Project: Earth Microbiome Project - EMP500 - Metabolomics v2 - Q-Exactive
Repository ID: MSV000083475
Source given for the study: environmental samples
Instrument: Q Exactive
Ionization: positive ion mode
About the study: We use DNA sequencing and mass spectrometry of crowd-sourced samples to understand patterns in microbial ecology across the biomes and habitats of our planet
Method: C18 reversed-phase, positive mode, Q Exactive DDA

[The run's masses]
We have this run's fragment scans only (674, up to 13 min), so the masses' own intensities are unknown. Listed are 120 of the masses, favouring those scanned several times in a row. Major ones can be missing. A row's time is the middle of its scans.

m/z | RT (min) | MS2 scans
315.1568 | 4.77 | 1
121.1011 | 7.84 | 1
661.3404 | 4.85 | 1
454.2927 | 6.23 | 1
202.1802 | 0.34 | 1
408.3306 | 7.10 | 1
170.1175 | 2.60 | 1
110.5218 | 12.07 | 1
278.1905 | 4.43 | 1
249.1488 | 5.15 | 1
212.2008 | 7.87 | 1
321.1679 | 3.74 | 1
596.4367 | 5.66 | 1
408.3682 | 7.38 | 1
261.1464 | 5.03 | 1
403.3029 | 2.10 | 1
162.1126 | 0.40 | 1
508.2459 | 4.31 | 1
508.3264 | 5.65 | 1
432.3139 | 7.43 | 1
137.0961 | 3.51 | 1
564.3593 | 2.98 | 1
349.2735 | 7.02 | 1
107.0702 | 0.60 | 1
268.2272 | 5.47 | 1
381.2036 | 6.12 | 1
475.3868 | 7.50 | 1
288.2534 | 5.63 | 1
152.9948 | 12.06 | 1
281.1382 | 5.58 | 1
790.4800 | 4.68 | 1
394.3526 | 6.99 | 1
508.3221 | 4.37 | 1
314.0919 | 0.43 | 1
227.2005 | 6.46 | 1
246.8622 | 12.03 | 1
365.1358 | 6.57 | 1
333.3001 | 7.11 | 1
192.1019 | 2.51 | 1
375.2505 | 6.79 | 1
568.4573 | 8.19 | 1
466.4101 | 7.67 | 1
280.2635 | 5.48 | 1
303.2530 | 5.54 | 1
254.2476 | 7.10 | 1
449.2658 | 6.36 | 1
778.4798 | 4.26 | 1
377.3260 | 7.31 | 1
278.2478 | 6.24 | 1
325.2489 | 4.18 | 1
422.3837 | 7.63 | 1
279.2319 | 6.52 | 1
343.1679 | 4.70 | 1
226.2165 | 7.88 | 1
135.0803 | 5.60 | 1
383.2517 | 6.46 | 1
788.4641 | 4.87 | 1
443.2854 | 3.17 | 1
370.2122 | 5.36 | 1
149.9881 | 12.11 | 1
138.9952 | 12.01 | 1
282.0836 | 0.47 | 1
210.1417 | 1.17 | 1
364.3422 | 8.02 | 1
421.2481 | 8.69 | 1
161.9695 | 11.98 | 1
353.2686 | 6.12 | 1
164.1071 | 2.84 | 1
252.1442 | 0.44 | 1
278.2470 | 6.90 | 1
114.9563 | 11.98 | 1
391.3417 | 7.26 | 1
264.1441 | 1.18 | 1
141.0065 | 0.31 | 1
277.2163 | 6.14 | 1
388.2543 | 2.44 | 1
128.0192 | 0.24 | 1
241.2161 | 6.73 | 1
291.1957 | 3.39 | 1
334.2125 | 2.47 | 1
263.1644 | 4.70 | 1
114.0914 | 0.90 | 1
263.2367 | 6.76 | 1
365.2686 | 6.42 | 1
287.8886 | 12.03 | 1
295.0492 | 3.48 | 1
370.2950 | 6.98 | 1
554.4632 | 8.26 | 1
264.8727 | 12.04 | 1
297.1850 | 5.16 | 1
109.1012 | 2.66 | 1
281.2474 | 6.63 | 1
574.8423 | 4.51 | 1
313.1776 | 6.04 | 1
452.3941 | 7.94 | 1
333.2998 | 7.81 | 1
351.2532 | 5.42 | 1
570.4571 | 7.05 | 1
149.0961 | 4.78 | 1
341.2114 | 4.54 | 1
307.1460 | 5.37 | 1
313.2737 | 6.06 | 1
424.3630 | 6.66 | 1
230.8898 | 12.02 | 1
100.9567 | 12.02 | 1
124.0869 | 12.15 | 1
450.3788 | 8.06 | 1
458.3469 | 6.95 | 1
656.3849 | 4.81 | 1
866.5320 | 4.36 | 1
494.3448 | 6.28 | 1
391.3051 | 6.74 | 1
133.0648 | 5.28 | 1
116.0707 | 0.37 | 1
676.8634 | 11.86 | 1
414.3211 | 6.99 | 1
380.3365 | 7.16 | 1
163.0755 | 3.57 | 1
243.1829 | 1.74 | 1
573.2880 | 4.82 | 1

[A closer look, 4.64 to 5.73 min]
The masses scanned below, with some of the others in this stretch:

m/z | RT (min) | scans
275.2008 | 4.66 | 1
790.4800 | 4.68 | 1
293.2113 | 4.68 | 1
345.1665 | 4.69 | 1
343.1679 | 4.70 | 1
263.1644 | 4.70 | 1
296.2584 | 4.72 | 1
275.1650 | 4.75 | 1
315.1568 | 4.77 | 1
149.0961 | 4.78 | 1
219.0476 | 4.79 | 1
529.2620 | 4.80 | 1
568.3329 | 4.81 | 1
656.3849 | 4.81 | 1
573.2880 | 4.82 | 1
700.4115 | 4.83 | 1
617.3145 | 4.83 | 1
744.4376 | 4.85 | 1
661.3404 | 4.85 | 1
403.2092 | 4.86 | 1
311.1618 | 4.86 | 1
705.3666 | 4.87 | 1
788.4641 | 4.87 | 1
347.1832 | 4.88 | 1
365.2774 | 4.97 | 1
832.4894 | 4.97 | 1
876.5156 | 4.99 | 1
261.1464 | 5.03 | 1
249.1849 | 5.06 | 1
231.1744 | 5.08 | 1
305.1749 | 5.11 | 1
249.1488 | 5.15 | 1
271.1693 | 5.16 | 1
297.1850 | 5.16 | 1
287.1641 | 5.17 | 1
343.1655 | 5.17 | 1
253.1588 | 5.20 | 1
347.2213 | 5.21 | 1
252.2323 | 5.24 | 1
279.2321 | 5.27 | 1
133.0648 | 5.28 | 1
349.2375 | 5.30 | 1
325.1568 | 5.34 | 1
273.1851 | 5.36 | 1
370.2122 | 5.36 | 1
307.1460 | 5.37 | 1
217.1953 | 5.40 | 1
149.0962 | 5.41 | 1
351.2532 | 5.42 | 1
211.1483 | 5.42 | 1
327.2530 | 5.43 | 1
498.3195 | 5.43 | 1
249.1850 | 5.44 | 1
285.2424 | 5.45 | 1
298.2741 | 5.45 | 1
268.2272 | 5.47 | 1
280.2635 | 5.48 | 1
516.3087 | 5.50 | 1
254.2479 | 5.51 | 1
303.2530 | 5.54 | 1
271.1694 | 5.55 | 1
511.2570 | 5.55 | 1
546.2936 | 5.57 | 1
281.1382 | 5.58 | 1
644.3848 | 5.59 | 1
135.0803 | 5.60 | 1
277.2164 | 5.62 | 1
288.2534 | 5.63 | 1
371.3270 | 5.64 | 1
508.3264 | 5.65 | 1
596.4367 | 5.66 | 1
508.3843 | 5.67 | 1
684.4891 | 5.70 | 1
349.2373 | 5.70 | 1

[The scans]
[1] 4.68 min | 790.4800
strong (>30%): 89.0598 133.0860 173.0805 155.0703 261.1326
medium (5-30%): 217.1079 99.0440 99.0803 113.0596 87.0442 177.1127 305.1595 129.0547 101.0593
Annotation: Small ions: 155.0703 C8H11O3+, 133.0860 C6H13O3+, 129.0547 C6H9O3+, 113.0596 C6H9O2+, 101.0593 C5H9O2+, 99.0803 C6H11O+, 99.0440 C5H7O2+, 89.0598 C4H9O2+, 87.0442 C4H7O2+. Formula: undetermined. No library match.

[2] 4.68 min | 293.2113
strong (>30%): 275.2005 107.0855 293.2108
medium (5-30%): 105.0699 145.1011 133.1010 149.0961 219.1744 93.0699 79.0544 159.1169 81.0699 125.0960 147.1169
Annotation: Probably FA 18:4;O, C18H28O3, as [M+H]+.
Peaks: 79.0544 C6H7+; 81.0699 C6H9+; 93.0699 C7H9+; 105.0699 C8H9+; 107.0855 C8H11+; 125.0960 C8H13O+; 133.1010 C10H13+; 145.1011 C11H13+; 147.1169 C11H15+; 149.0961 C10H13O+; 159.1169 C12H15+; 219.1744 C15H23O+ (C3H6O2 lost); 275.2005 C18H27O2+ (H2O lost); 293.2108 C18H29O3+ (precursor)

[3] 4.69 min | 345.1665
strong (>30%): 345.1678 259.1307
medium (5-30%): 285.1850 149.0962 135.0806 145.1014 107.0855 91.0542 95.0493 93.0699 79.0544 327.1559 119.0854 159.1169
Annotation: Neutral losses: H2O to 327.1559. Small ions: 159.1169 C12H15+, 149.0962 C10H13O+, 145.1014 C11H13+, 135.0806 C9H11O+, 119.0854 C9H11+, 107.0855 C8H11+, 95.0493 C6H7O+, 93.0699 C7H9+, 91.0542 C7H7+, 79.0544 C6H7+. Formula: undetermined. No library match.

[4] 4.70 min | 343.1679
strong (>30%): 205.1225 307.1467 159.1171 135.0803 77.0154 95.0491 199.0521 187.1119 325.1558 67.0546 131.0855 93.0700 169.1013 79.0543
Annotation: Neutral losses: 2 H2O to 307.1467. Ranked ion formulas (unconfirmed): C17H28O5P+ 0.50. If C17H28O5P+: assigned ions: 325.1558 C17H26O4P+, 307.1467 C17H24O3P+, 205.1225 C13H17O2+, 199.0521 C9H12O3P+, 187.1119 C13H15O+, 169.1013 C13H13+, 159.1171 C12H15+, 135.0803 C9H11O+, 131.0855 C10H11+, 95.0491 C6H7O+, 93.0700 C7H9+, 79.0543 C6H7+, 67.0546 C5H7+. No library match.

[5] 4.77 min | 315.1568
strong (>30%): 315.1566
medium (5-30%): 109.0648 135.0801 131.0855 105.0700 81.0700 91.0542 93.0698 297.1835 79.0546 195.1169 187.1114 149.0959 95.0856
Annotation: Best ion formula, uncertain: C17H24NaO4+. This scan alone may not settle the call.
Peaks: 79.0546 C6H7+; 81.0700 C6H9+; 91.0542 C7H7+; 93.0698 C7H9+; 95.0856 C7H11+; 105.0700 C8H9+; 109.0648 C7H9O+; 131.0855 C10H11+; 135.0801 C9H11O+; 149.0959 C10H13O+; 187.1114 C13H15O+; 195.1169 C15H15+; 315.1566 C17H24NaO4+ (precursor)
Structure candidates for C17H24O4 [M+Na]+, most likely first: isotrichodermin, CC(=O)OC1CC2(C)C3(C)CCC(C)=CC3OC1C21CO1 (0.14); CC(=O)OC1CC2C(C)CCC3C(C)C(=O)OC23C=C1C (0.04); not listed (0.82)

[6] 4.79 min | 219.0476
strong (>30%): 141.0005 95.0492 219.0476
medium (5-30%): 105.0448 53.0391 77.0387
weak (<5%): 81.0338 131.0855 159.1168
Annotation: Likely Diphenylsulfone, O=S(=O)(c1ccccc1)c1ccccc1 (C12H10O2S, [M+H]+). Class: Benzene and substituted derivatives.
Peaks: 53.0391 C4H5+; 77.0387 C6H5+ phenyl; 81.0338 C5H5O+; 95.0492 C6H7O+; 141.0005 C6H5O2S+ (*S(=O)(=O)c1ccccc1); 219.0476 C12H11O2S+ (precursor)
Structure candidates for C12H10O2S [M+H]+, most likely first: Diphenylsulfone, O=S(=O)(c1ccccc1)c1ccccc1 (0.90); not listed (0.10)

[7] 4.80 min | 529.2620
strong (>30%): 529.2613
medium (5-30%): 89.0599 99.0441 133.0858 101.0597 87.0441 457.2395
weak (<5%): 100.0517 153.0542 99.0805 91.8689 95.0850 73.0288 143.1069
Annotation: Best ion formula, uncertain: C22H37N6O9+. The call may need more than this one scan.
Peaks: 73.0288 C3H5O2+; 87.0441 C4H7O2+; 89.0599 C4H9O2+; 95.0850 C7H11+; 99.0441 C5H7O2+; 99.0805 C6H11O+; 101.0597 C5H9O2+; 133.0858 C6H13O3+; 143.1069 C8H15O2+; 153.0542 C8H9O3+; 457.2395 C19H33N6O7+ (C3H4O2 lost); 529.2613 C22H37N6O9+ (precursor)

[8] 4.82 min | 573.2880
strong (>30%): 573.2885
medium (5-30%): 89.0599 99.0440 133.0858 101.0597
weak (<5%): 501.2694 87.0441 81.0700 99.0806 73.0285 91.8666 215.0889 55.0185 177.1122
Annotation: Likely formula C26H46O12 ([M+Na]+, ion C26H46NaO12+). Class: Carboxylic acids and derivatives.
Peaks: 55.0185 C3H3O+; 73.0285 C3H5O2+; 81.0700 C6H9+; 87.0441 C4H7O2+; 89.0599 C4H9O2+; 99.0440 C5H7O2+; 99.0806 C6H11O+; 101.0597 C5H9O2+; 133.0858 C6H13O3+; 177.1122 C8H17O4+; 215.0889 C8H16NaO5+; 501.2694 C25H41O10+; 573.2885 C26H46NaO12+ (precursor)

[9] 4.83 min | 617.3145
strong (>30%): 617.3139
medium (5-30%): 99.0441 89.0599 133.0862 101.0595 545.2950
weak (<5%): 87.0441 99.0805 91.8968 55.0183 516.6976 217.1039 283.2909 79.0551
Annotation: [M+Na]+ of C28H50O13; best candidate, uncertain: C#CCOCCOCCOCCOCCOCCOCCOCCOCCOCCOCCOCCOC(=O)C=C.
Peaks: 55.0183 C3H3O+; 79.0551 C6H7+; 87.0441 C4H7O2+; 89.0599 C4H9O2+; 99.0441 C5H7O2+; 99.0805 C6H11O+; 101.0595 C5H9O2+; 133.0862 C6H13O3+; 217.1039 C8H18NaO5+; 617.3139 C28H50NaO13+ (precursor)
Structure candidates for C28H50O13 [M+Na]+, most likely first: C#CCOCCOCCOCCOCCOCCOCCOCCOCCOCCOCCOCCOC(=O)C=C (0.66); not listed (0.34)

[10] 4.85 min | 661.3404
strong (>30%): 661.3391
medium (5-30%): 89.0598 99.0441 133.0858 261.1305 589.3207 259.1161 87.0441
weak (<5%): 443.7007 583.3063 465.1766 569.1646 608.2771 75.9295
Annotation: Small ions: 133.0858 C6H13O3+, 99.0441 C5H7O2+, 89.0598 C4H9O2+, 87.0441 C4H7O2+. Formula: undetermined. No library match.

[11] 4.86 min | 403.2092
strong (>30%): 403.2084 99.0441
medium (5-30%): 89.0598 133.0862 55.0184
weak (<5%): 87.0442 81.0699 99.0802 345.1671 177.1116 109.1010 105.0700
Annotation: Best ion formula, uncertain: C21H32NaO6+. This scan alone may not settle the call.
Peaks: 55.0184 C3H3O+; 81.0699 C6H9+; 87.0442 C4H7O2+; 99.0441 C5H7O2+; 99.0802 C6H11O+; 403.2084 C21H32NaO6+ (precursor)

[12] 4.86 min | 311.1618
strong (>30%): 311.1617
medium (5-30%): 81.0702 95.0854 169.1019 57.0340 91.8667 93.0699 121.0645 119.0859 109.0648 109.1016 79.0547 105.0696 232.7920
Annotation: Best ion formula, uncertain: C18H24NaO3+.
Peaks: 57.0340 C3H5O+; 79.0547 C6H7+; 81.0702 C6H9+; 93.0699 C7H9+; 95.0854 C7H11+; 105.0696 C8H9+; 109.0648 C7H9O+; 109.1016 C8H13+; 119.0859 C9H11+; 121.0645 C8H9O+; 169.1019 C13H13+; 311.1617 C18H24NaO3+ (precursor)
Structure candidates for C18H24O3 [M+Na]+, most likely first: Estriol, CC12CCC3c4ccc(O)cc4CCC3C1CC(O)C2O (0.26); not listed (0.74)

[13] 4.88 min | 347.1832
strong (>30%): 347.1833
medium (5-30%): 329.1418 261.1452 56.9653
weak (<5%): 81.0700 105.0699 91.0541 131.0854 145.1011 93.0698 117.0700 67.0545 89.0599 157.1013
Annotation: Likely formula C18H28O5 ([M+Na]+, ion C18H28NaO5+). This ion alone may not settle the call.
Peaks: 67.0545 C5H7+; 81.0700 C6H9+; 91.0541 C7H7+; 93.0698 C7H9+; 105.0699 C8H9+; 117.0700 C9H9+; 131.0854 C10H11+; 145.1011 C11H13+; 157.1013 C12H13+; 261.1452 C14H22NaO3+ (C4H6O2 lost); 347.1833 C18H28NaO5+ (precursor)

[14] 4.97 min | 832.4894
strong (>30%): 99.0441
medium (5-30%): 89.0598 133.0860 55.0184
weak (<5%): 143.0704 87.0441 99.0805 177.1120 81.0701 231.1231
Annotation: Likely formula C38H70O18 ([M+NH4]+, ion C38H74NO18+).
Peaks: 55.0184 C3H3O+; 89.0598 C4H9O2+; 99.0441 C5H7O2+; 133.0860 C6H13O3+; 143.0704 C7H11O3+

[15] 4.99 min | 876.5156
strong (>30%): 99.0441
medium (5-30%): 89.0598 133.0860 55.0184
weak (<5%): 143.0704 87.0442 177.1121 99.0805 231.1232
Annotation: Best ion formula, uncertain: C40H78NO19+.
Peaks: 55.0184 C3H3O+; 89.0598 C4H9O2+; 99.0441 C5H7O2+; 133.0860 C6H13O3+; 143.0704 C7H11O3+

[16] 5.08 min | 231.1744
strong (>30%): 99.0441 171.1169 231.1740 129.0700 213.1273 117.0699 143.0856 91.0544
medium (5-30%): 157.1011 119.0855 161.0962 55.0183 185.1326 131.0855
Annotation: Ion formula C16H23O+; adduct and structure open.
Peaks: 55.0183 C3H3O+; 91.0544 C7H7+; 117.0699 C9H9+; 119.0855 C9H11+; 129.0700 C10H9+; 131.0855 C10H11+; 143.0856 C11H11+ (C5H12O lost); 157.1011 C12H13+ (C4H10O lost); 161.0962 C11H13O+ (C5H10 lost); 171.1169 C13H15+ (C3H8O lost); 185.1326 C14H17+ (C2H6O lost); 231.1740 C16H23O+ (precursor)

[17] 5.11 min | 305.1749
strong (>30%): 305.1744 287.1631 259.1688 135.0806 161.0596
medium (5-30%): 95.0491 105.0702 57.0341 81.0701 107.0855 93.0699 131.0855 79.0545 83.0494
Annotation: Ion formula C18H25O4+; adduct and structure open.
Peaks: 57.0341 C3H5O+; 79.0545 C6H7+; 81.0701 C6H9+; 83.0494 C5H7O+; 93.0699 C7H9+; 95.0491 C6H7O+; 105.0702 C8H9+; 107.0855 C8H11+; 131.0855 C10H11+; 135.0806 C9H11O+; 161.0596 C10H9O2+; 259.1688 C17H23O2+ (CH2O2 lost); 305.1744 C18H25O4+ (precursor)

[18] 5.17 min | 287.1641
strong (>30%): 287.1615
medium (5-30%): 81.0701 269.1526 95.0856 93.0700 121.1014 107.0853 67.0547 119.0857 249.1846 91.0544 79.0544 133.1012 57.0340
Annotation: Neutral losses: H2O to 269.1526. Small ions: 133.1012 C10H13+, 121.1014 C9H13+, 119.0857 C9H11+, 107.0853 C8H11+, 95.0856 C7H11+, 93.0700 C7H9+, 91.0544 C7H7+, 81.0701 C6H9+, 79.0544 C6H7+, 67.0547 C5H7+. Formula: undetermined. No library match.

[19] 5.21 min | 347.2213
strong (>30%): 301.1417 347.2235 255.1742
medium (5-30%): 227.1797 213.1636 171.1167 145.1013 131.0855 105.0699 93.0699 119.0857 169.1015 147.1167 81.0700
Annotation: Ion formula C21H31O4+; adduct and structure open.
Peaks: 81.0700 C6H9+; 93.0699 C7H9+; 105.0699 C8H9+; 119.0857 C9H11+; 131.0855 C10H11+; 145.1013 C11H13+; 147.1167 C11H15+; 169.1015 C13H13+; 171.1167 C13H15+; 213.1636 C16H21+; 227.1797 C17H23+; 255.1742 C18H23O+ (C3H8O3 lost); 347.2235 C21H31O4+ (precursor)

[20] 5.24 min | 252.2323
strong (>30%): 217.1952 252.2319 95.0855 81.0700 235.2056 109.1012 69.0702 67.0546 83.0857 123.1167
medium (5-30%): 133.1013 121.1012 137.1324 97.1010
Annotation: A weak lead: FA 16:2 amide, C16H29NO, [M+H]+.
Peaks: 67.0546 C5H7+; 69.0702 C5H9+; 81.0700 C6H9+; 83.0857 C6H11+; 95.0855 C7H11+; 97.1010 C7H13+; 109.1012 C8H13+; 121.1012 C9H13+; 123.1167 C9H15+; 133.1013 C10H13+; 137.1324 C10H17+; 217.1952 C16H25+ (H2O + NH3 lost); 235.2056 C16H27O+ (NH3 lost); 252.2319 C16H30NO+ (precursor)

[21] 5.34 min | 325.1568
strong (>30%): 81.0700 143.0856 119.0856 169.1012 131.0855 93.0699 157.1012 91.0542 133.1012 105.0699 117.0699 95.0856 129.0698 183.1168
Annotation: Small ions: 169.1012 C13H13+, 157.1012 C12H13+, 143.0856 C11H11+, 133.1012 C10H13+, 131.0855 C10H11+, 129.0698 C10H9+, 119.0856 C9H11+, 117.0699 C9H9+, 105.0699 C8H9+, 95.0856 C7H11+, 93.0699 C7H9+, 91.0542 C7H7+, 81.0700 C6H9+. Ranked ion formulas (unconfirmed): C17H26O4P+ 0.21. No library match.

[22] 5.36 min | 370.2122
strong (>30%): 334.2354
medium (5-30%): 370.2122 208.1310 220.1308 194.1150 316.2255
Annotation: Best ion formula, uncertain: C18H34ClNNaO3+.
Peaks: 194.1150 C9H17NNaO2+; 208.1310 C10H19NNaO2+; 220.1308 C11H19NNaO2+; 334.2354 C18H33NNaO3+ (HCl lost); 370.2122 C18H34ClNNaO3+ (precursor)

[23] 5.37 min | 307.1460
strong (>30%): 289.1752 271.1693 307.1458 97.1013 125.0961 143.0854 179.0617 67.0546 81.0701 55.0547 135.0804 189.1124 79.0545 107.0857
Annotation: Neutral losses: HCl to 271.1693. Small ions: 143.0854 C11H11+, 135.0804 C9H11O+, 125.0961 C8H13O+, 107.0857 C8H11+, 97.1013 C7H13+, 81.0701 C6H9+, 79.0545 C6H7+, 67.0546 C5H7+, 55.0547 C4H7+. Formula: undetermined. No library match.

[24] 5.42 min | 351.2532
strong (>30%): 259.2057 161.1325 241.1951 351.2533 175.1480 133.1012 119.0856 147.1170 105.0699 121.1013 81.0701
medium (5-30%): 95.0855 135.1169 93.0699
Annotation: Probably MG 18:4, C21H34O4, as [M+H]+.
Peaks: 81.0701 C6H9+; 93.0699 C7H9+; 95.0855 C7H11+; 105.0699 C8H9+; 119.0856 C9H11+; 121.1013 C9H13+; 133.1012 C10H13+; 135.1169 C10H15+; 147.1170 C11H15+; 161.1325 C12H17+; 175.1480 C13H19+; 241.1951 C18H25+; 259.2057 C18H27O+ (C3H8O3 lost); 351.2533 C21H35O4+ (precursor)

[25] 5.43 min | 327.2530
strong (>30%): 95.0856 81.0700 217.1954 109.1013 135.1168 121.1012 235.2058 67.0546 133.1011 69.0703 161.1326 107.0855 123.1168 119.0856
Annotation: A weak lead: MG 16:2, C19H34O4, [M+H]+.
Peaks: 67.0546 C5H7+; 69.0703 C5H9+; 81.0700 C6H9+; 95.0856 C7H11+; 107.0855 C8H11+; 109.1013 C8H13+; 119.0856 C9H11+; 121.1012 C9H13+; 123.1168 C9H15+; 133.1011 C10H13+; 135.1168 C10H15+; 161.1326 C12H17+; 217.1954 C16H25+; 235.2058 C16H27O+ (C3H8O3 lost)

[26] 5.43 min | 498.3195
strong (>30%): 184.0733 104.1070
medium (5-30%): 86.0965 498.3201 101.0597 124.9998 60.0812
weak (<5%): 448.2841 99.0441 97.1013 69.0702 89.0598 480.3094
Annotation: A weak lead: LPC 15:0;O, C23H48NO8P, [M+H]+.
Peaks: 60.0812 C3H10N+; 86.0965 C5H12N+; 101.0597 C5H9O2+; 104.1070 C5H14NO+; 124.9998 C2H6O4P+; 184.0733 C5H15NO4P+; 498.3201 C23H49NO8P+ (precursor)

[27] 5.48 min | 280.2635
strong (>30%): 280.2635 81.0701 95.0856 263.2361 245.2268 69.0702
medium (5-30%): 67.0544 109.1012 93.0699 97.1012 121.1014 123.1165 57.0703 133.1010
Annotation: A weak lead: FA 18:2 amide, C18H33NO, [M+H]+.
Peaks: 57.0703 C4H9+; 67.0544 C5H7+; 69.0702 C5H9+; 81.0701 C6H9+; 93.0699 C7H9+; 95.0856 C7H11+; 97.1012 C7H13+; 109.1012 C8H13+; 121.1014 C9H13+; 123.1165 C9H15+; 133.1010 C10H13+; 245.2268 C18H29+ (H2O + NH3 lost); 263.2361 C18H31O+ (NH3 lost); 280.2635 C18H34NO+ (precursor)

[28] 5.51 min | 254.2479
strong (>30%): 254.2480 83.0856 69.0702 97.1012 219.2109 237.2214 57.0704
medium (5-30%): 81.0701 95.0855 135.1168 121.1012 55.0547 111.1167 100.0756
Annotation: Likely formula C16H31NO ([M+H]+, ion C16H32NO+). Class: Fatty Acyls.
Peaks: 55.0547 C4H7+; 57.0704 C4H9+; 69.0702 C5H9+; 81.0701 C6H9+; 83.0856 C6H11+; 95.0855 C7H11+; 97.1012 C7H13+; 100.0756 C5H10NO+; 111.1167 C8H15+; 121.1012 C9H13+; 135.1168 C10H15+; 219.2109 C16H27+ (H2O + NH3 lost); 237.2214 C16H29O+ (NH3 lost); 254.2480 C16H32NO+ (precursor)

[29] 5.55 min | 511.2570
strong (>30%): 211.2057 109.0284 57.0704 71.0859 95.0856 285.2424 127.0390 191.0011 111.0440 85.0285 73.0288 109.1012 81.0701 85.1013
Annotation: A weak lead: SQMG 14:0, C23H44O11S, [M+H-H2O]+.
Peaks: 57.0704 C4H9+; 71.0859 C5H11+; 73.0288 C3H5O2+; 81.0701 C6H9+; 85.0285 C4H5O2+; 85.1013 C6H13+; 95.0856 C7H11+; 109.0284 C6H5O2+; 109.1012 C8H13+; 111.0440 C6H7O2+; 127.0390 C6H7O3+; 191.0011 C6H7O5S+; 211.2057 C14H27O+; 285.2424 C17H33O3+

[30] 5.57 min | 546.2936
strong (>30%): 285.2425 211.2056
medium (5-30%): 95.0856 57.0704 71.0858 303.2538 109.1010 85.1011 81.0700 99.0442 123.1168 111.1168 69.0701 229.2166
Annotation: A weak lead: SQMG 14:0, C23H44O11S, [M+NH4]+.
Peaks: 57.0704 C4H9+; 69.0701 C5H9+; 71.0858 C5H11+; 81.0700 C6H9+; 85.1011 C6H13+; 95.0856 C7H11+; 99.0442 C5H7O2+; 109.1010 C8H13+; 111.1168 C8H15+; 123.1168 C9H15+; 211.2056 C14H27O+; 229.2166 C14H29O2+; 285.2425 C17H33O3+; 303.2538 C17H35O4+

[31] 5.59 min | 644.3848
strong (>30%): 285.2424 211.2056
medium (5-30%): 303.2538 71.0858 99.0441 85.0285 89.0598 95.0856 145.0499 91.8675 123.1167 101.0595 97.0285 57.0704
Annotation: Best ion formula, uncertain: C29H58NO14+.
Peaks: 57.0704 C4H9+; 71.0858 C5H11+; 85.0285 C4H5O2+; 89.0598 C4H9O2+; 95.0856 C7H11+; 97.0285 C5H5O2+; 99.0441 C5H7O2+; 101.0595 C5H9O2+; 123.1167 C9H15+; 145.0499 C6H9O4+; 211.2056 C14H27O+; 285.2424 C17H33O3+; 303.2538 C17H35O4+

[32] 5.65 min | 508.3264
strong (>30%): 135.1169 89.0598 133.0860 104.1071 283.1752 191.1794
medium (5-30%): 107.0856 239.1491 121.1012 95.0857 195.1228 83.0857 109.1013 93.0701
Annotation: Tentatively CCC=CCC=CCC=CCC=CCC=CCC(=O)OCC(O)COC(OCC[N+](C)(C)C)C(=O)[O-] or a related isomer (C28H45NO7, [M+H]+). This scan alone may not settle the call.
Peaks: 83.0857 C6H11+; 93.0701 C7H9+; 95.0857 C7H11+; 104.1071 C5H14NO+; 107.0856 C8H11+; 109.1013 C8H13+; 121.1012 C9H13+; 135.1169 C10H15+; 191.1794 C14H23+; 195.1228 C8H19O5+; 239.1491 C10H23O6+; 283.1752 C12H27O7+

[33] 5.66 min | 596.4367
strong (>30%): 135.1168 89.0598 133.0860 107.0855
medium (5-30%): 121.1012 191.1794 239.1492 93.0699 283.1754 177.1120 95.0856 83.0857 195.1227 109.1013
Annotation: Best ion formula, uncertain: C30H62NO10+.
Peaks: 83.0857 C6H11+; 89.0598 C4H9O2+; 93.0699 C7H9+; 95.0856 C7H11+; 107.0855 C8H11+; 109.1013 C8H13+; 121.1012 C9H13+; 133.0860 C6H13O3+; 135.1168 C10H15+; 177.1120 C8H17O4+; 191.1794 C14H23+; 195.1227 C8H19O5+; 239.1492 C10H23O6+; 283.1754 C12H27O7+

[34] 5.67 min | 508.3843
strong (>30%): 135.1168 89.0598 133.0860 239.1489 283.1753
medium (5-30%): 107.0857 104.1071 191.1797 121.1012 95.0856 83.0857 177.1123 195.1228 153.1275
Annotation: Best ion formula, uncertain: C26H54NO8+.
Peaks: 83.0857 C6H11+; 89.0598 C4H9O2+; 95.0856 C7H11+; 107.0857 C8H11+; 121.1012 C9H13+; 133.0860 C6H13O3+; 135.1168 C10H15+; 153.1275 C10H17O+; 177.1123 C8H17O4+; 191.1797 C14H23+; 195.1228 C8H19O5+; 239.1489 C10H23O6+; 283.1753 C12H27O7+

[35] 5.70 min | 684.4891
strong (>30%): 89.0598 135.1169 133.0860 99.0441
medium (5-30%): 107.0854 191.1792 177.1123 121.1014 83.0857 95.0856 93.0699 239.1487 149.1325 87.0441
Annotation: Best ion formula, uncertain: C34H70NO12+.
Peaks: 83.0857 C6H11+; 87.0441 C4H7O2+; 89.0598 C4H9O2+; 93.0699 C7H9+; 95.0856 C7H11+; 99.0441 C5H7O2+; 107.0854 C8H11+; 121.1014 C9H13+; 133.0860 C6H13O3+; 135.1169 C10H15+; 149.1325 C11H17+; 177.1123 C8H17O4+; 191.1792 C14H23+; 239.1487 C10H23O6+
Structure candidates for C34H66O12 [M+NH4]+, most likely first: CC(C)CC(C)(C#CC(C)(CC(C)C)OCCOCCOCCOCCOCCO)OCCOCCOCCOCCOCCO (0.38); not listed (0.62)

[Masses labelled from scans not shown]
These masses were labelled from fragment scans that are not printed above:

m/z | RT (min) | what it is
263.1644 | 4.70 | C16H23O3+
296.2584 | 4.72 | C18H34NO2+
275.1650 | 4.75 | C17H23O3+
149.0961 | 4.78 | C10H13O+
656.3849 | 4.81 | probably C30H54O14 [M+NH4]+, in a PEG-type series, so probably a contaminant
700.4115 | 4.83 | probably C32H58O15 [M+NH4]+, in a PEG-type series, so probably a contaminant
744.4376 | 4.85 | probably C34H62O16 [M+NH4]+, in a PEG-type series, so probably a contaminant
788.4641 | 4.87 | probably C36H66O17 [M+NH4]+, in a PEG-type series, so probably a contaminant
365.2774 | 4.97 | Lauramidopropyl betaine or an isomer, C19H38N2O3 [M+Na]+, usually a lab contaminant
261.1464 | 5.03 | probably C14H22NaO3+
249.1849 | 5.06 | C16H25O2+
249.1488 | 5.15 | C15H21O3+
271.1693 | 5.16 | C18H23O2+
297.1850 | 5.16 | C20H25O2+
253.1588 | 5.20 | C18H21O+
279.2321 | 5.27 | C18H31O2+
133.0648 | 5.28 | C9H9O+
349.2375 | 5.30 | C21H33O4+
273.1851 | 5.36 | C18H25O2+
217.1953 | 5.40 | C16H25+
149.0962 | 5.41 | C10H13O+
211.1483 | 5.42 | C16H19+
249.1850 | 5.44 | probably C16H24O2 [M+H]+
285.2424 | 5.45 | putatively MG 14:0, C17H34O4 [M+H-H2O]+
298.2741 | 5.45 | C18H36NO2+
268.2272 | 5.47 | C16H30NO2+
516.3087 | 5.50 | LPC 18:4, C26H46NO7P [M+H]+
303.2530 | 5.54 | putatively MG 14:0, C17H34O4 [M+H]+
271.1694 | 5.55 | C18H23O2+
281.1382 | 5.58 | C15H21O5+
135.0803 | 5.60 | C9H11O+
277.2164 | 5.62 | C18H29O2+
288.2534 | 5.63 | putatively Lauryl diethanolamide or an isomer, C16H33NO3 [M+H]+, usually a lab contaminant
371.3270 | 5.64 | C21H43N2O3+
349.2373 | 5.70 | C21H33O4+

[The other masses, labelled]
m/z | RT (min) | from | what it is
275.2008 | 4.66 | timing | probably [M+H-H2O]+ of the molecule that gives 293.2113 (likely FA 18:4;O)
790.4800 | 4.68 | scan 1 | unlabelled
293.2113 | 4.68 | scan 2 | likely FA 18:4;O, C18H28O3 [M+H]+
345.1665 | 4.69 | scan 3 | unlabelled
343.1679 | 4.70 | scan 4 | unlabelled
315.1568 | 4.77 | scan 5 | tentatively C17H24NaO4+
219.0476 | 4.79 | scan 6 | likely Diphenylsulfone, C12H10O2S [M+H]+, usually a lab contaminant
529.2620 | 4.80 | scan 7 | tentatively C22H37N6O9+
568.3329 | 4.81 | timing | probably [M+NH4]+ of the molecule that gives 573.2880 (C26H46O12), in a PEG-type series, so probably a contaminant
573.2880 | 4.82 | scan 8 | probably C26H46O12 [M+Na]+, in a PEG-type series, so probably a contaminant
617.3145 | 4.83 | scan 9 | tentatively C#CCOCCOCCOCCOCCOCCOCCOCCOCCOCCOCCOCCOC(=O)C=C, C28H50O13 [M+Na]+, usually a lab contaminant
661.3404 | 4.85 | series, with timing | probably [M+Na]+ of the molecule that gives 656.3849 (C30H54O14), in a PEG-type series, so probably a contaminant
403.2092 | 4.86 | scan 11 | tentatively C21H32NaO6+
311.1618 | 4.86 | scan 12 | tentatively C18H24NaO3+
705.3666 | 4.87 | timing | probably [M+Na]+ of the molecule that gives 700.4115 (C32H58O15), in a PEG-type series, so probably a contaminant
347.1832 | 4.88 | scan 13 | probably C18H28O5 [M+Na]+
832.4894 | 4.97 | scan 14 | probably C38H70O18 [M+NH4]+, in a PEG-type series, so probably a contaminant
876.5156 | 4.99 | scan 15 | tentatively C40H78NO19+, in a PEG-type series, so probably a contaminant
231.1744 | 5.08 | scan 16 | C16H23O+
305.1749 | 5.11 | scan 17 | C18H25O4+
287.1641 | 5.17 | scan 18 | unlabelled
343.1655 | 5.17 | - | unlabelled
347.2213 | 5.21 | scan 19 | C21H31O4+
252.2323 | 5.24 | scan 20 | tentatively FA 16:2 amide, C16H29NO [M+H]+
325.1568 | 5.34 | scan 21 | unlabelled
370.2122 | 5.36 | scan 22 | tentatively C18H34ClNNaO3+
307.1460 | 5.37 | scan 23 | unlabelled
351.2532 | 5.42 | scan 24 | likely MG 18:4, C21H34O4 [M+H]+
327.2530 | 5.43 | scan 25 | tentatively MG 16:2, C19H34O4 [M+H]+
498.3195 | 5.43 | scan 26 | tentatively LPC 15:0;O, C23H48NO8P [M+H]+
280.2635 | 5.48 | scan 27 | tentatively FA 18:2 amide, C18H33NO [M+H]+
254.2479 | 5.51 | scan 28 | probably C16H31NO [M+H]+
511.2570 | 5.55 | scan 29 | tentatively SQMG 14:0, C23H44O11S [M+H-H2O]+
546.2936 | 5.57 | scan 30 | tentatively SQMG 14:0, C23H44O11S [M+NH4]+
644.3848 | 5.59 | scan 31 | tentatively C29H58NO14+
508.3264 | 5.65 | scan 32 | tentatively CCC=CCC=CCC=CCC=CCC=CCC(=O)OCC(O)COC(OCC[N+](C)(C)C)C(=O)[O-] or an isomer, C28H45NO7 [M+H]+
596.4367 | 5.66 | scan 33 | tentatively C30H62NO10+
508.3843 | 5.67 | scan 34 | tentatively C26H54NO8+
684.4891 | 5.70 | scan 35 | tentatively C34H70NO12+

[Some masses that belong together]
- At 4.68 min, 2 masses probably come from one molecule, likely FA 18:4;O (C18H28O3): 293.2113 [M+H]+ and 275.2008 [M+H-H2O]+.
- At 4.81 min, 2 masses probably come from one molecule, C30H54O14, in a PEG-type series, so probably a contaminant: 656.3849 [M+NH4]+ and 661.3404 [M+Na]+.
- At 4.82 min, 2 masses probably come from one molecule, C26H46O12, in a PEG-type series, so probably a contaminant: 573.2880 [M+Na]+ and 568.3329 [M+NH4]+.
- At 4.83 min, 2 masses probably come from one molecule, C32H58O15, in a PEG-type series, so probably a contaminant: 700.4115 [M+NH4]+ and 705.3666 [M+Na]+.